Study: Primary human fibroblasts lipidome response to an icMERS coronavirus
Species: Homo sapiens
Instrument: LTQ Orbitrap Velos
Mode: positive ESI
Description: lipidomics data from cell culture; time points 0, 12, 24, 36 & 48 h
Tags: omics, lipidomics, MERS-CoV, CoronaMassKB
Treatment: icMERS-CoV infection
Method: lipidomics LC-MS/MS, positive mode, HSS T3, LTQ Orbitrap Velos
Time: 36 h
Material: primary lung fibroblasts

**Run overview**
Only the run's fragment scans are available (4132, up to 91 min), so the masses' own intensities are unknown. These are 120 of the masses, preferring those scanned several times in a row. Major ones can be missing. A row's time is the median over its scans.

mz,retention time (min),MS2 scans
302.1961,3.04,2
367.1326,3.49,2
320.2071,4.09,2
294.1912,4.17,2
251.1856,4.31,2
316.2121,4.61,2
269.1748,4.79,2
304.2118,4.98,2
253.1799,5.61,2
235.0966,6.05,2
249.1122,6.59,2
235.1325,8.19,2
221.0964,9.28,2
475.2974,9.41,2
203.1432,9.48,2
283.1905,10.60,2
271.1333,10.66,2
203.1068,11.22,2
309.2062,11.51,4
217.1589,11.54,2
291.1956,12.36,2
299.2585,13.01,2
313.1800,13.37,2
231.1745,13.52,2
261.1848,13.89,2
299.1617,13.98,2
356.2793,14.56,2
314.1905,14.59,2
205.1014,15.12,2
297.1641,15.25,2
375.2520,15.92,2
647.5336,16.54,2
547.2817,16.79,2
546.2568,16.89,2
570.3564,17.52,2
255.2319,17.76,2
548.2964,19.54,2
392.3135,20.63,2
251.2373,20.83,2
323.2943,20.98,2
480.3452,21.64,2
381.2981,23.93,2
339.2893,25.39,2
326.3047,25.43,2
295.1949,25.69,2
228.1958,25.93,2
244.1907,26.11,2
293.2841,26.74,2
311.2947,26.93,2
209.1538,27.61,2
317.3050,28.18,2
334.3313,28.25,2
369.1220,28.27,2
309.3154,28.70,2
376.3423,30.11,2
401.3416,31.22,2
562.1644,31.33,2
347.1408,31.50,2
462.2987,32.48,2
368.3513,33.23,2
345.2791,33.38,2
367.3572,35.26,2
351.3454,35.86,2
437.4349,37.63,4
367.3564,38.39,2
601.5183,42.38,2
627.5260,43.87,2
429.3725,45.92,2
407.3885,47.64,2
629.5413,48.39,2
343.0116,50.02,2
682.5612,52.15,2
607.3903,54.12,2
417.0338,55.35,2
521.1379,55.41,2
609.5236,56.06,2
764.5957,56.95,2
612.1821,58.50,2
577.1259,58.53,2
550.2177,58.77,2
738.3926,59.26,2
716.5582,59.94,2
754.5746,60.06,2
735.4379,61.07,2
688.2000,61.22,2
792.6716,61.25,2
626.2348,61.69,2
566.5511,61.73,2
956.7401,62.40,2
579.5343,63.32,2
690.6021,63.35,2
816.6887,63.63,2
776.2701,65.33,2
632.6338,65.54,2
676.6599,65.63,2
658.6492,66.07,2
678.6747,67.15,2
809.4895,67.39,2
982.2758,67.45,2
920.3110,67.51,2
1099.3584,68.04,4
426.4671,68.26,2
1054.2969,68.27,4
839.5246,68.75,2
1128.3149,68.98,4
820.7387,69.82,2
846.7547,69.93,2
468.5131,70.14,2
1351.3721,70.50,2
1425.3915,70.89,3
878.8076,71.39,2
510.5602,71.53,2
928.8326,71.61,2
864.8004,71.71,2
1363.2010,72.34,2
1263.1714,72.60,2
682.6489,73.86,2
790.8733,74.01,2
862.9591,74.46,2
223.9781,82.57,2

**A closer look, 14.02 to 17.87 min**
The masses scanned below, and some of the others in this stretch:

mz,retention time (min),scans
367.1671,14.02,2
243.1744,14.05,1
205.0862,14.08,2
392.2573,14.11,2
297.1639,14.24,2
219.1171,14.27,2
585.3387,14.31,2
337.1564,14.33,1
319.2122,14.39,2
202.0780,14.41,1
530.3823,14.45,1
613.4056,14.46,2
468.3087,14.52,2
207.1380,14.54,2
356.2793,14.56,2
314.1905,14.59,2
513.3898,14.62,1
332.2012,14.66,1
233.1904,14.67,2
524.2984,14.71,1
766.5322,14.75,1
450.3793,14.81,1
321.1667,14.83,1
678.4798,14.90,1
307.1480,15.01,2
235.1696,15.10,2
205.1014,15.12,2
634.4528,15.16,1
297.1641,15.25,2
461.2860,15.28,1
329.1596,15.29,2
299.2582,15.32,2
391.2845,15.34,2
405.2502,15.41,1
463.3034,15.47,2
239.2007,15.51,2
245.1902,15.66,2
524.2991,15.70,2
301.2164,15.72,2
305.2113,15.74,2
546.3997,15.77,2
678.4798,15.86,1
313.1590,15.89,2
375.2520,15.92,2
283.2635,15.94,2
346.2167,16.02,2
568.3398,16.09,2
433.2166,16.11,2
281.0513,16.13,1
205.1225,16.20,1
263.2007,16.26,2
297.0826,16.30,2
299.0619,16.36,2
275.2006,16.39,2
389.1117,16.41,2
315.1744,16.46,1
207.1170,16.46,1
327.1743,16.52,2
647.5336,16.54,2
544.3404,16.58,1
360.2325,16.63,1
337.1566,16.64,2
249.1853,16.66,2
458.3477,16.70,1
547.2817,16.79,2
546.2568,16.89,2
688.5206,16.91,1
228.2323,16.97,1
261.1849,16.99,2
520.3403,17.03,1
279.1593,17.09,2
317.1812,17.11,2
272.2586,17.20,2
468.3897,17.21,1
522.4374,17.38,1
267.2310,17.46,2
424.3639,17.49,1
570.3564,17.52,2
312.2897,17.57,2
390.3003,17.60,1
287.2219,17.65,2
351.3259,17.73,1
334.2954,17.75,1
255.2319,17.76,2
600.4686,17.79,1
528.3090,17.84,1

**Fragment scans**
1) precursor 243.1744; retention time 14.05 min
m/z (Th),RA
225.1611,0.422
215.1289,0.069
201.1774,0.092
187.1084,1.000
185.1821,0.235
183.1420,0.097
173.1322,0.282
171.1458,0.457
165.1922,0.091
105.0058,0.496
Best ion formula, uncertain: C17H23O+. Another ion of the same compound would help confirm this. Some main peaks are unassigned, so the spectrum may be mixed.

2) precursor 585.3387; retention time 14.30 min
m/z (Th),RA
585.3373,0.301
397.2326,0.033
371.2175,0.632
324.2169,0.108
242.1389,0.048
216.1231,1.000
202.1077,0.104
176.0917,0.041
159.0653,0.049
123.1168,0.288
Candidate ion formulas, none certain: C29H49N2O10+ 0.66. Assuming C29H49N2O10+: assigned product ions: 371.2175 C18H31N2O6+, 324.2169 C18H30NO4+, 242.1389 C12H20NO4+, 216.1231 C10H18NO4+, 202.1077 C9H16NO4+, 176.0917 C7H14NO4+, 159.0653 C7H11O4+, 123.1168 C9H15+. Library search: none.

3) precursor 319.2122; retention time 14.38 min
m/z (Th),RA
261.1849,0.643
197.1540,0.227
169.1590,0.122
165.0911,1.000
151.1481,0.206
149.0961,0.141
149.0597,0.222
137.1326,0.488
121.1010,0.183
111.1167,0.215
Fragments with one fitting formula: 169.1590 C11H21O+, 151.1481 C11H19+, 137.1326 C10H17+, 111.1167 C8H15+. No formula scored well. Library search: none.

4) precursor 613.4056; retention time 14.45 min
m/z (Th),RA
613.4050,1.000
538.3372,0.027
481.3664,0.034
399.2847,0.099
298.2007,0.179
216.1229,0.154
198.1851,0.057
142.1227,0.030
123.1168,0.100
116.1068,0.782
C32H57N2O9+; most likely C32H56N2O9 as [M+H]+. No structure assigned.
Assigned peaks: m/z 116.1068 C6H14NO+ | m/z 123.1168 C9H15+ | m/z 198.1851 C12H24NO+ | m/z 216.1229 C10H18NO4+ | m/z 298.2007 C16H28NO4+ | m/z 399.2847 C21H39N2O5+ | m/z 613.4050 C32H57N2O9+ (precursor)

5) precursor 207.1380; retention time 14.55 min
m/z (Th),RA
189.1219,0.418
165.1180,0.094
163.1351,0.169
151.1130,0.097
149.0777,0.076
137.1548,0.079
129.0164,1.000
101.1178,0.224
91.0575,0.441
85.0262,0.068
The ion is C13H19O2+. A better scan would help confirm this. Some main peaks are unassigned, so the spectrum may be mixed.

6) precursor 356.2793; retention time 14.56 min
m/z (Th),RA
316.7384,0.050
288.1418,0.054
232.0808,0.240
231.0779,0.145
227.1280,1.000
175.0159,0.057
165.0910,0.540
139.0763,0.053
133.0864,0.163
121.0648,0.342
Best ion formula, uncertain: C20H38NO4+. This spectrum alone may not be enough to confirm it.
Assigned peaks: m/z 121.0648 C8H9O+ | m/z 139.0763 C8H11O2+ | m/z 165.0910 C10H13O2+ | m/z 227.1280 C12H19O4+

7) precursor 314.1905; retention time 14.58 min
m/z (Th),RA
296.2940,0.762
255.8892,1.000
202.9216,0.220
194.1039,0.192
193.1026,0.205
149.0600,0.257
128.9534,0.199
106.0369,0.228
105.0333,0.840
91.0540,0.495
Fragments with one fitting formula: 91.0540 C7H7+. Possible markers: 91.0540 (benzyl or tropylium). No formula scored well. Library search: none.

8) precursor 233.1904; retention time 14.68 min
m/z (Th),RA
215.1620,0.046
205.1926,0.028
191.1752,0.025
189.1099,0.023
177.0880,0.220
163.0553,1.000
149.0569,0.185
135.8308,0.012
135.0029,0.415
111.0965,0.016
The ion is C16H25O+. A better scan would help confirm this. Some main peaks are unassigned, so the spectrum may be mixed.

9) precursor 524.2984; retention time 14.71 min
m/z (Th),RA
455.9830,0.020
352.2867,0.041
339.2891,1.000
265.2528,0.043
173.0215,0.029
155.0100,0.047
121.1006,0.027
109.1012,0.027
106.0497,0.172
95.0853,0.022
Tentatively the lipid LPS 18:1 (C24H46NO9P, [M+H]+).
Assigned peaks: m/z 106.0497 C3H8NO3+ | m/z 155.0100 C3H8O5P+ | m/z 265.2528 C18H33O+ | m/z 339.2891 C21H39O3+

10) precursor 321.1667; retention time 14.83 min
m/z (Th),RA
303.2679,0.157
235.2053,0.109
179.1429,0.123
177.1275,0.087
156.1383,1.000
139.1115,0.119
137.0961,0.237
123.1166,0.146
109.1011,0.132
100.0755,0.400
Fragments with one fitting formula: 156.1383 C9H18NO+, 139.1115 C9H15O+, 137.0961 C9H13O+, 123.1166 C9H15+, 109.1011 C8H13+, 100.0755 C5H10NO+. No formula scored well. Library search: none.

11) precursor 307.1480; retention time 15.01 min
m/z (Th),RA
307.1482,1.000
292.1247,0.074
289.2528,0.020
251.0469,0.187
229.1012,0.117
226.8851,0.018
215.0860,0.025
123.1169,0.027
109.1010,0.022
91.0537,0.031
Best ion formula, uncertain: C24H19+. A better scan would help confirm this.

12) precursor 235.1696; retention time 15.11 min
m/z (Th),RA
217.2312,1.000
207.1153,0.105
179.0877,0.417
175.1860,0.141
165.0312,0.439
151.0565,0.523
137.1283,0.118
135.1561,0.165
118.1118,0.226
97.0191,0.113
The ion is C15H23O2+. A better scan would help confirm this. Some main peaks are unassigned, so the spectrum may be mixed.

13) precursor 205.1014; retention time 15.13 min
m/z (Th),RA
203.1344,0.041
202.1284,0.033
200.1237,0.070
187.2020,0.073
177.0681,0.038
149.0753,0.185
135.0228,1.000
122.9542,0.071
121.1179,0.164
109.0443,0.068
Candidate ion formulas, none certain: C16H13+ 0.19. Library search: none.

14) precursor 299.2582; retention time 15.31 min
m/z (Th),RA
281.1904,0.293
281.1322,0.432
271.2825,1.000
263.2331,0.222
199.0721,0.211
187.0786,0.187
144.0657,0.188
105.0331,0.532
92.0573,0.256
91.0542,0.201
Best ion formula, uncertain: C18H35O3+. Another ion of the same compound would help confirm this.

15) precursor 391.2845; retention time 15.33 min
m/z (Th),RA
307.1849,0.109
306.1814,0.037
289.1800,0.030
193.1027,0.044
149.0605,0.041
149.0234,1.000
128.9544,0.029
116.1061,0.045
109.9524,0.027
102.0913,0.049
C24H39O4+; most likely C24H38O4 as [M+H]+. No structure assigned. Likely class: Benzene and substituted derivatives.
Assigned peaks: m/z 149.0234 C8H5O3+ | m/z 149.0605 C9H9O2+
Candidates for C24H38O4 [M+H]+, with the chance of each: Dioctyl Phthalate, CCCCCCCCOC(=O)c1ccccc1C(=O)OCCCCCCCC, p=0.09 | Di-n-2-propylpentylphthalate, CCCC(CCC)COC(=O)c1ccccc1C(=O)OCC(CCC)CCC, p=0.07 | Diisooctyl phthalate, CC(C)CCCCCOC(=O)c1ccccc1C(=O)OCCCCCC(C)C, p=0.07 | none of these, p=0.77

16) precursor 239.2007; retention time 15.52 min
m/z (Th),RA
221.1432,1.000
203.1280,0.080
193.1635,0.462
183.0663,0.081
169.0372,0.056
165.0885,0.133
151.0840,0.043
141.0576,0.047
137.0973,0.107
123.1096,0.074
The ion is C15H27O2+. A better scan would help confirm this. Some main peaks are unassigned, so the spectrum may be mixed.

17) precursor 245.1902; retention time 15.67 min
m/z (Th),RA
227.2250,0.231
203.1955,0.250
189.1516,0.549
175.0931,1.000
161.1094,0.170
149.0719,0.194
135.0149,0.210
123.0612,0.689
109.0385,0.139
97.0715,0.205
The ion is C17H25O+. A better scan would help confirm this. Some main peaks are unassigned, so the spectrum may be mixed.

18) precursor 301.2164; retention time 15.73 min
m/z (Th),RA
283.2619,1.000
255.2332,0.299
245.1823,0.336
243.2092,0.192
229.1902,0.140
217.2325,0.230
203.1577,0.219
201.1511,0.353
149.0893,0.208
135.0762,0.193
The ion is C20H29O2+. A better scan would help confirm this. Some main peaks are unassigned, so the spectrum may be mixed.

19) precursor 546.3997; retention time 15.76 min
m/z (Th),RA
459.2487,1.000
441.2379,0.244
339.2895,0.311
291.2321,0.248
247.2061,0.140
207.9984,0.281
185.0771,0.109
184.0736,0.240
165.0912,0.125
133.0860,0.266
The ion is C29H56NO8+.

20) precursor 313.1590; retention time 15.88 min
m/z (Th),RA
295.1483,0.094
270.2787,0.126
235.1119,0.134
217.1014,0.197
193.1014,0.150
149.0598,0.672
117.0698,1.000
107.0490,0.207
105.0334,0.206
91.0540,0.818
Best ion formula, uncertain: C23H21O+. This spectrum alone may not be enough to confirm it.
Assigned peaks: m/z 91.0540 C7H7+ | m/z 105.0334 C7H5O+ | m/z 107.0490 C7H7O+ | m/z 117.0698 C9H9+ | m/z 193.1014 C15H13+ | m/z 217.1014 C17H13+ (loss of C6H8O) | m/z 235.1119 C17H15O+ (loss of C6H6) | m/z 295.1483 C23H19+ (loss of H2O)
Candidates for C23H20O [M+H]+, with the chance of each: 1,3,5-triphenylpent-4-en-1-one, O=C(CC(C=Cc1ccccc1)c1ccccc1)c1ccccc1, p=0.10 | none of these, p=0.90

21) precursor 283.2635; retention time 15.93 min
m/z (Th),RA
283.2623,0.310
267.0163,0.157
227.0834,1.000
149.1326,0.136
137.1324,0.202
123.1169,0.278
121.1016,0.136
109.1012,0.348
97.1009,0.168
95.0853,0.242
C18H35O2+; most likely C18H34O2 as [M+H]+. No structure assigned.
Assigned peaks: m/z 95.0853 C7H11+ | m/z 97.1009 C7H13+ | m/z 109.1012 C8H13+ | m/z 121.1016 C9H13+ | m/z 123.1169 C9H15+ | m/z 137.1324 C10H17+ | m/z 149.1326 C11H17+ | m/z 283.2623 C18H35O2+ (precursor)

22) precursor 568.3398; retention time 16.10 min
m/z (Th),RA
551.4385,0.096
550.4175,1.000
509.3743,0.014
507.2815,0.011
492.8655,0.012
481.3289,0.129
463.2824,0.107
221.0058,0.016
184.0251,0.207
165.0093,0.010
The ion is C30H51NO7P+. A better scan would help confirm this. Some main peaks are unassigned, so the spectrum may be mixed.

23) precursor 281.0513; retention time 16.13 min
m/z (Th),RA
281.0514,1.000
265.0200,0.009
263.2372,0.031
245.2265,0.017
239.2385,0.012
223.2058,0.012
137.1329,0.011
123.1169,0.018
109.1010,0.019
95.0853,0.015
No formula scored well. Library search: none.

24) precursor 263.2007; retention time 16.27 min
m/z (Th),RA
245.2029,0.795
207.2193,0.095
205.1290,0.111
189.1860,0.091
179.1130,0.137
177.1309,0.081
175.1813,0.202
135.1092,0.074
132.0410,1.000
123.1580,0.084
The ion is C17H27O2+. A better scan would help confirm this. Some main peaks are unassigned, so the spectrum may be mixed.

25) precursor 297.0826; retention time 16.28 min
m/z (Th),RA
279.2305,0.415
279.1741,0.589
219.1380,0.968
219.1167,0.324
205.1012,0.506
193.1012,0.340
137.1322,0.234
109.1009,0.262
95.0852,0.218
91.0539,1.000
Fragments with one fitting formula: 95.0852 C7H11+, 91.0539 C7H7+. Possible markers: 91.0539 (benzyl or tropylium). No formula scored well. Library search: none.

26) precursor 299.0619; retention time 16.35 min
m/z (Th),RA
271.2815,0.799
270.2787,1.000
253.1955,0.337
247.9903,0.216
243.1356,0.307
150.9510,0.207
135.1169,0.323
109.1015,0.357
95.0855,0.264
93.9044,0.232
Fragments with one fitting formula: 95.0855 C7H11+. No formula scored well. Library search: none.

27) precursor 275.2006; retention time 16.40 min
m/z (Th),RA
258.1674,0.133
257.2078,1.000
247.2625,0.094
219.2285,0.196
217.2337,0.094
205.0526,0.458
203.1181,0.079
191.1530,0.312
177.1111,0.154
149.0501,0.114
The ion is C18H27O2+. A better scan would help confirm this. Some main peaks are unassigned, so the spectrum may be mixed.

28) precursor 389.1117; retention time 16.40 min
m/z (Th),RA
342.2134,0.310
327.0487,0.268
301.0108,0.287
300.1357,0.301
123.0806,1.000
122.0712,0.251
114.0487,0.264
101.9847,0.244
Fragments with one fitting formula: 123.0806 C8H11O+, 122.0712 C6H8N3+. No formula scored well. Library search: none.

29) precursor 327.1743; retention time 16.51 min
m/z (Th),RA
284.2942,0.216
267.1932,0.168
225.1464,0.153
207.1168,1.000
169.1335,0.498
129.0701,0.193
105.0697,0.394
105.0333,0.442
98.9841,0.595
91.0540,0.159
Best ion formula, uncertain: C24H23O+.
Assigned peaks: m/z 91.0540 C7H7+ | m/z 105.0333 C7H5O+ | m/z 105.0697 C8H9+ | m/z 129.0701 C10H9+ | m/z 207.1168 C16H15+
Candidates for C24H22O [M+H]+, with the chance of each: O=C(CC(CC=Cc1ccccc1)c1ccccc1)c1ccccc1 (in silico), p=0.07 | 1,3,4-triphenylhex-5-en-1-one, C=CC(c1ccccc1)C(CC(=O)c1ccccc1)c1ccccc1, p=0.06 | CC(=CC(CC(=O)c1ccccc1)c1ccccc1)c1ccccc1 (in silico), p=0.03 | none of these, p=0.84

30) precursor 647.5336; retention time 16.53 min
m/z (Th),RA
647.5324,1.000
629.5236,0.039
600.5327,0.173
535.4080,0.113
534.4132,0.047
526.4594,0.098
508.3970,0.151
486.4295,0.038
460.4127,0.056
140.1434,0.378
Likely inorganic or metal-containing ion. A better scan would help confirm this.

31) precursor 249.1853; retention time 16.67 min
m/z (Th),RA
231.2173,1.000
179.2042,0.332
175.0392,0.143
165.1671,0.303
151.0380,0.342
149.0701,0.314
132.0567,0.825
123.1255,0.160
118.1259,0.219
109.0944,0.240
The ion is C16H25O2+. A better scan would help confirm this. Some main peaks are unassigned, so the spectrum may be mixed.

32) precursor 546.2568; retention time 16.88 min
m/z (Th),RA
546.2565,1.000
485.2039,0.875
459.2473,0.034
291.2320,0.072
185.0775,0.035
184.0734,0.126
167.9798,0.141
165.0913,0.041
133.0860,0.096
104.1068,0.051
Fragments with one fitting formula: 133.0860 C6H13O3+, 104.1068 C5H14NO+. No formula scored well. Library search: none.

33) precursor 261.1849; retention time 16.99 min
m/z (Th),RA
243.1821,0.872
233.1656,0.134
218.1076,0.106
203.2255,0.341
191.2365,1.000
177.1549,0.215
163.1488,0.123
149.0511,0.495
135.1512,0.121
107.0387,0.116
The ion is C17H25O2+. A better scan would help confirm this. Some main peaks are unassigned, so the spectrum may be mixed.

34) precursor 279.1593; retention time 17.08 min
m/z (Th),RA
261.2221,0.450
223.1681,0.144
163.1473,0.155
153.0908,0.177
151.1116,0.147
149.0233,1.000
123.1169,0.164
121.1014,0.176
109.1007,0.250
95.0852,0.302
C16H23O4+; most likely C16H22O4 as [M+H]+. No structure assigned. Likely class: Benzene and substituted derivatives.
Assigned peaks: m/z 95.0852 C7H11+ | m/z 109.1007 C8H13+ | m/z 121.1014 C9H13+ | m/z 123.1169 C9H15+ | m/z 149.0233 C8H5O3+ | m/z 151.1116 C10H15O+ | m/z 153.0908 C9H13O2+ | m/z 163.1473 C12H19+

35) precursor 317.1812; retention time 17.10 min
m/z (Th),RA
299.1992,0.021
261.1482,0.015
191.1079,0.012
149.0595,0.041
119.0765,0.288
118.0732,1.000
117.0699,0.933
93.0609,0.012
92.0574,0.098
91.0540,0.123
Fragments with one fitting formula: 117.0699 C9H9+, 91.0540 C7H7+. No formula scored well. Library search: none.

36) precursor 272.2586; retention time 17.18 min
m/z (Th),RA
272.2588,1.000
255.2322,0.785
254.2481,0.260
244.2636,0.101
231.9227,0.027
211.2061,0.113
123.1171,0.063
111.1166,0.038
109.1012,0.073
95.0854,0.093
C16H34NO2+; most likely C16H33NO2 as [M+H]+. No structure assigned. Likely class: Organonitrogen compounds.
Assigned peaks: m/z 95.0854 C7H11+ | m/z 109.1012 C8H13+ | m/z 111.1166 C8H15+ | m/z 123.1171 C9H15+ | m/z 211.2061 C14H27O+ (loss of C2H7NO) | m/z 244.2636 C15H34NO+ (loss of CO) | m/z 254.2481 C16H32NO+ (loss of H2O) | m/z 255.2322 C16H31O2+ (loss of NH3) | m/z 272.2588 C16H34NO2+ (precursor)
Candidates for C16H33NO2 [M+H]+, with the chance of each: Myristoyl Ethanolamide, CCCCCCCCCCCCCC(=O)NCCO, p=0.17 | none of these, p=0.83

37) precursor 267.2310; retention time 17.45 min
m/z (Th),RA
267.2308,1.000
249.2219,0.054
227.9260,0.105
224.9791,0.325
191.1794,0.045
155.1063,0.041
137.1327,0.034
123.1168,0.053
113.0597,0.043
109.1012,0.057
Fragments with one fitting formula: 137.1327 C10H17+, 123.1168 C9H15+, 113.0597 C6H9O2+, 109.1012 C8H13+. No formula scored well. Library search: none.

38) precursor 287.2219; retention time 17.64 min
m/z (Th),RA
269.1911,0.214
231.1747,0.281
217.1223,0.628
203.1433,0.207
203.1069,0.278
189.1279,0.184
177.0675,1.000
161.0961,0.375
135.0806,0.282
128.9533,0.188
Best ion formula, uncertain: C16H31O4+. A better scan would help confirm this.

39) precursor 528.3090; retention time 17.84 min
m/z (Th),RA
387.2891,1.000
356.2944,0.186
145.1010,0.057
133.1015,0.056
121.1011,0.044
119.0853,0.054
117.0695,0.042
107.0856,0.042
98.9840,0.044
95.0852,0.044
lysophosphatidylethanolamine; LPE 22:5; C27H46NO7P; [M+H]+. Double-bond position and branching are not determined.
Assigned peaks: m/z 95.0852 C7H11+ | m/z 98.9840 H4O4P+ | m/z 107.0856 C8H11+ | m/z 117.0695 C9H9+ | m/z 119.0853 C9H11+ | m/z 121.1011 C9H13+ | m/z 133.1015 C10H13+ | m/z 145.1010 C11H13+ | m/z 356.2944 C24H38NO+ | m/z 387.2891 C25H39O3+

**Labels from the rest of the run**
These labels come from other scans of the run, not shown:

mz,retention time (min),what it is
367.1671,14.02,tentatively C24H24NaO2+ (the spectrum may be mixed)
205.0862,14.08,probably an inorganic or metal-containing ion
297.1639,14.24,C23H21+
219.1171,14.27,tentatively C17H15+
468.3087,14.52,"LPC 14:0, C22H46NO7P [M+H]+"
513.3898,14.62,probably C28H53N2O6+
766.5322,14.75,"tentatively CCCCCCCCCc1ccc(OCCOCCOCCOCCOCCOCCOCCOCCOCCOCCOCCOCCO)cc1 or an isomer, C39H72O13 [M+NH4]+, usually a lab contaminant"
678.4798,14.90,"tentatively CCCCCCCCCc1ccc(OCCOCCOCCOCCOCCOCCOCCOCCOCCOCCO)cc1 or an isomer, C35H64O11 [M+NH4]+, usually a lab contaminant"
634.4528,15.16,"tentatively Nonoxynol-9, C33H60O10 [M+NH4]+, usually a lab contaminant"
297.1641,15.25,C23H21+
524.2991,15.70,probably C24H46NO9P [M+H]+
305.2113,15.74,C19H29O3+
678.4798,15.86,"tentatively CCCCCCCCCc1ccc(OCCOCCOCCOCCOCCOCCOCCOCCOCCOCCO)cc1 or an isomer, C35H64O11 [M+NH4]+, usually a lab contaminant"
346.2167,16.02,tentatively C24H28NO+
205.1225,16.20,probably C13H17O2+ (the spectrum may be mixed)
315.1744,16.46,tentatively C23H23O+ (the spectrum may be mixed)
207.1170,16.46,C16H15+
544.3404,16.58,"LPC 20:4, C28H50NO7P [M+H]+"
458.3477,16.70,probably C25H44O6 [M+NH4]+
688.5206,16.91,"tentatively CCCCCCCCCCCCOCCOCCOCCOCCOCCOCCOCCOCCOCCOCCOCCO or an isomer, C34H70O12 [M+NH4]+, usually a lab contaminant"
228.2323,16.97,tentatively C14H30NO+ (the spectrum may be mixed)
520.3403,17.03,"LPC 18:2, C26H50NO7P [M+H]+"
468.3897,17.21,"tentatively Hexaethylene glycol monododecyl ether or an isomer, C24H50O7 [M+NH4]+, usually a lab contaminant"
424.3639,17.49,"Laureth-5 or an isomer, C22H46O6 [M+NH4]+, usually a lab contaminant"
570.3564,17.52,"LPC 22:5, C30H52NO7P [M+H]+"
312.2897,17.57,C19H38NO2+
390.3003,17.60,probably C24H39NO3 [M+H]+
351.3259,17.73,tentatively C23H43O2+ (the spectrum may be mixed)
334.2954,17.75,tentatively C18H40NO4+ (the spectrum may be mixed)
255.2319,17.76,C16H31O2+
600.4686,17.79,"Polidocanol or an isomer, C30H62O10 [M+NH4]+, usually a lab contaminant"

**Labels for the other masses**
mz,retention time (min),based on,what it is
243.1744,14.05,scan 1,tentatively C17H23O+ (the spectrum may be mixed)
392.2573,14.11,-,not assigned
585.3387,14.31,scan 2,not assigned
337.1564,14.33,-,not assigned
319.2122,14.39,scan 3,not assigned
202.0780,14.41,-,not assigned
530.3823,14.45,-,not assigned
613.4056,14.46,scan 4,probably C32H56N2O9 [M+H]+
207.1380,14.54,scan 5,probably C13H19O2+ (the spectrum may be mixed)
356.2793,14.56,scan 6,tentatively C20H38NO4+
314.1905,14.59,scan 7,not assigned
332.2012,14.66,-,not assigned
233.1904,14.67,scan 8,probably C16H25O+ (the spectrum may be mixed)
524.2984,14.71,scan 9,"tentatively LPS 18:1, C24H46NO9P [M+H]+"
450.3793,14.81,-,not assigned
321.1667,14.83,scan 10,not assigned
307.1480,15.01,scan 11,tentatively C24H19+
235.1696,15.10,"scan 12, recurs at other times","probably C15H23O2+ (the spectrum may be mixed) (perhaps background, or a peak's tail)"
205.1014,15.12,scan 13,not assigned
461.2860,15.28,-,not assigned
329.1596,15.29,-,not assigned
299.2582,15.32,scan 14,tentatively C18H35O3+
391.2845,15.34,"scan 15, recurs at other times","probably C24H38O4 [M+H]+ (perhaps background, or a peak's tail)"
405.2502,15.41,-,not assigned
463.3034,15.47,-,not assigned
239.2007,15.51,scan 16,probably C15H27O2+ (the spectrum may be mixed)
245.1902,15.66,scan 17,probably C17H25O+ (the spectrum may be mixed)
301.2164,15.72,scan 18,probably C20H29O2+ (the spectrum may be mixed)
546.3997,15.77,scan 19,probably C29H56NO8+
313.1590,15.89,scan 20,tentatively C23H21O+
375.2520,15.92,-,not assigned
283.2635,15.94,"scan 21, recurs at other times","probably C18H34O2 [M+H]+ (perhaps background, or a peak's tail)"
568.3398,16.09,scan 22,probably C30H51NO7P+ (the spectrum may be mixed)
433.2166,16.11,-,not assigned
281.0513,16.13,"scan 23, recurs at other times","not assigned (perhaps background, or a peak's tail)"
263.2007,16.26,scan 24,probably C17H27O2+ (the spectrum may be mixed)
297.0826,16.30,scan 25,not assigned
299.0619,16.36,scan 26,not assigned
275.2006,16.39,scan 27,probably C18H27O2+ (the spectrum may be mixed)
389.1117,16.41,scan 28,not assigned
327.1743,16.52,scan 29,tentatively C24H23O+
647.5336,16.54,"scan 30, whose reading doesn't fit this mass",not assigned
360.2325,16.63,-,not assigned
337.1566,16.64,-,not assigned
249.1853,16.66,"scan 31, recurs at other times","probably C16H25O2+ (the spectrum may be mixed) (perhaps background, or a peak's tail)"
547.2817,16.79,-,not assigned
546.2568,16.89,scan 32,not assigned
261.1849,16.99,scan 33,probably C17H25O2+ (the spectrum may be mixed)
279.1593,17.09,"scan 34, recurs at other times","probably C16H22O4 [M+H]+ (perhaps background, or a peak's tail)"
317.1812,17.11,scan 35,not assigned
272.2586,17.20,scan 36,probably C16H33NO2 [M+H]+
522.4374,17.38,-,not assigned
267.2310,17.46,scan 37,not assigned
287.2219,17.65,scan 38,tentatively C16H31O4+
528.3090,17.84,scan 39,"LPE 22:5, C27H46NO7P [M+H]+"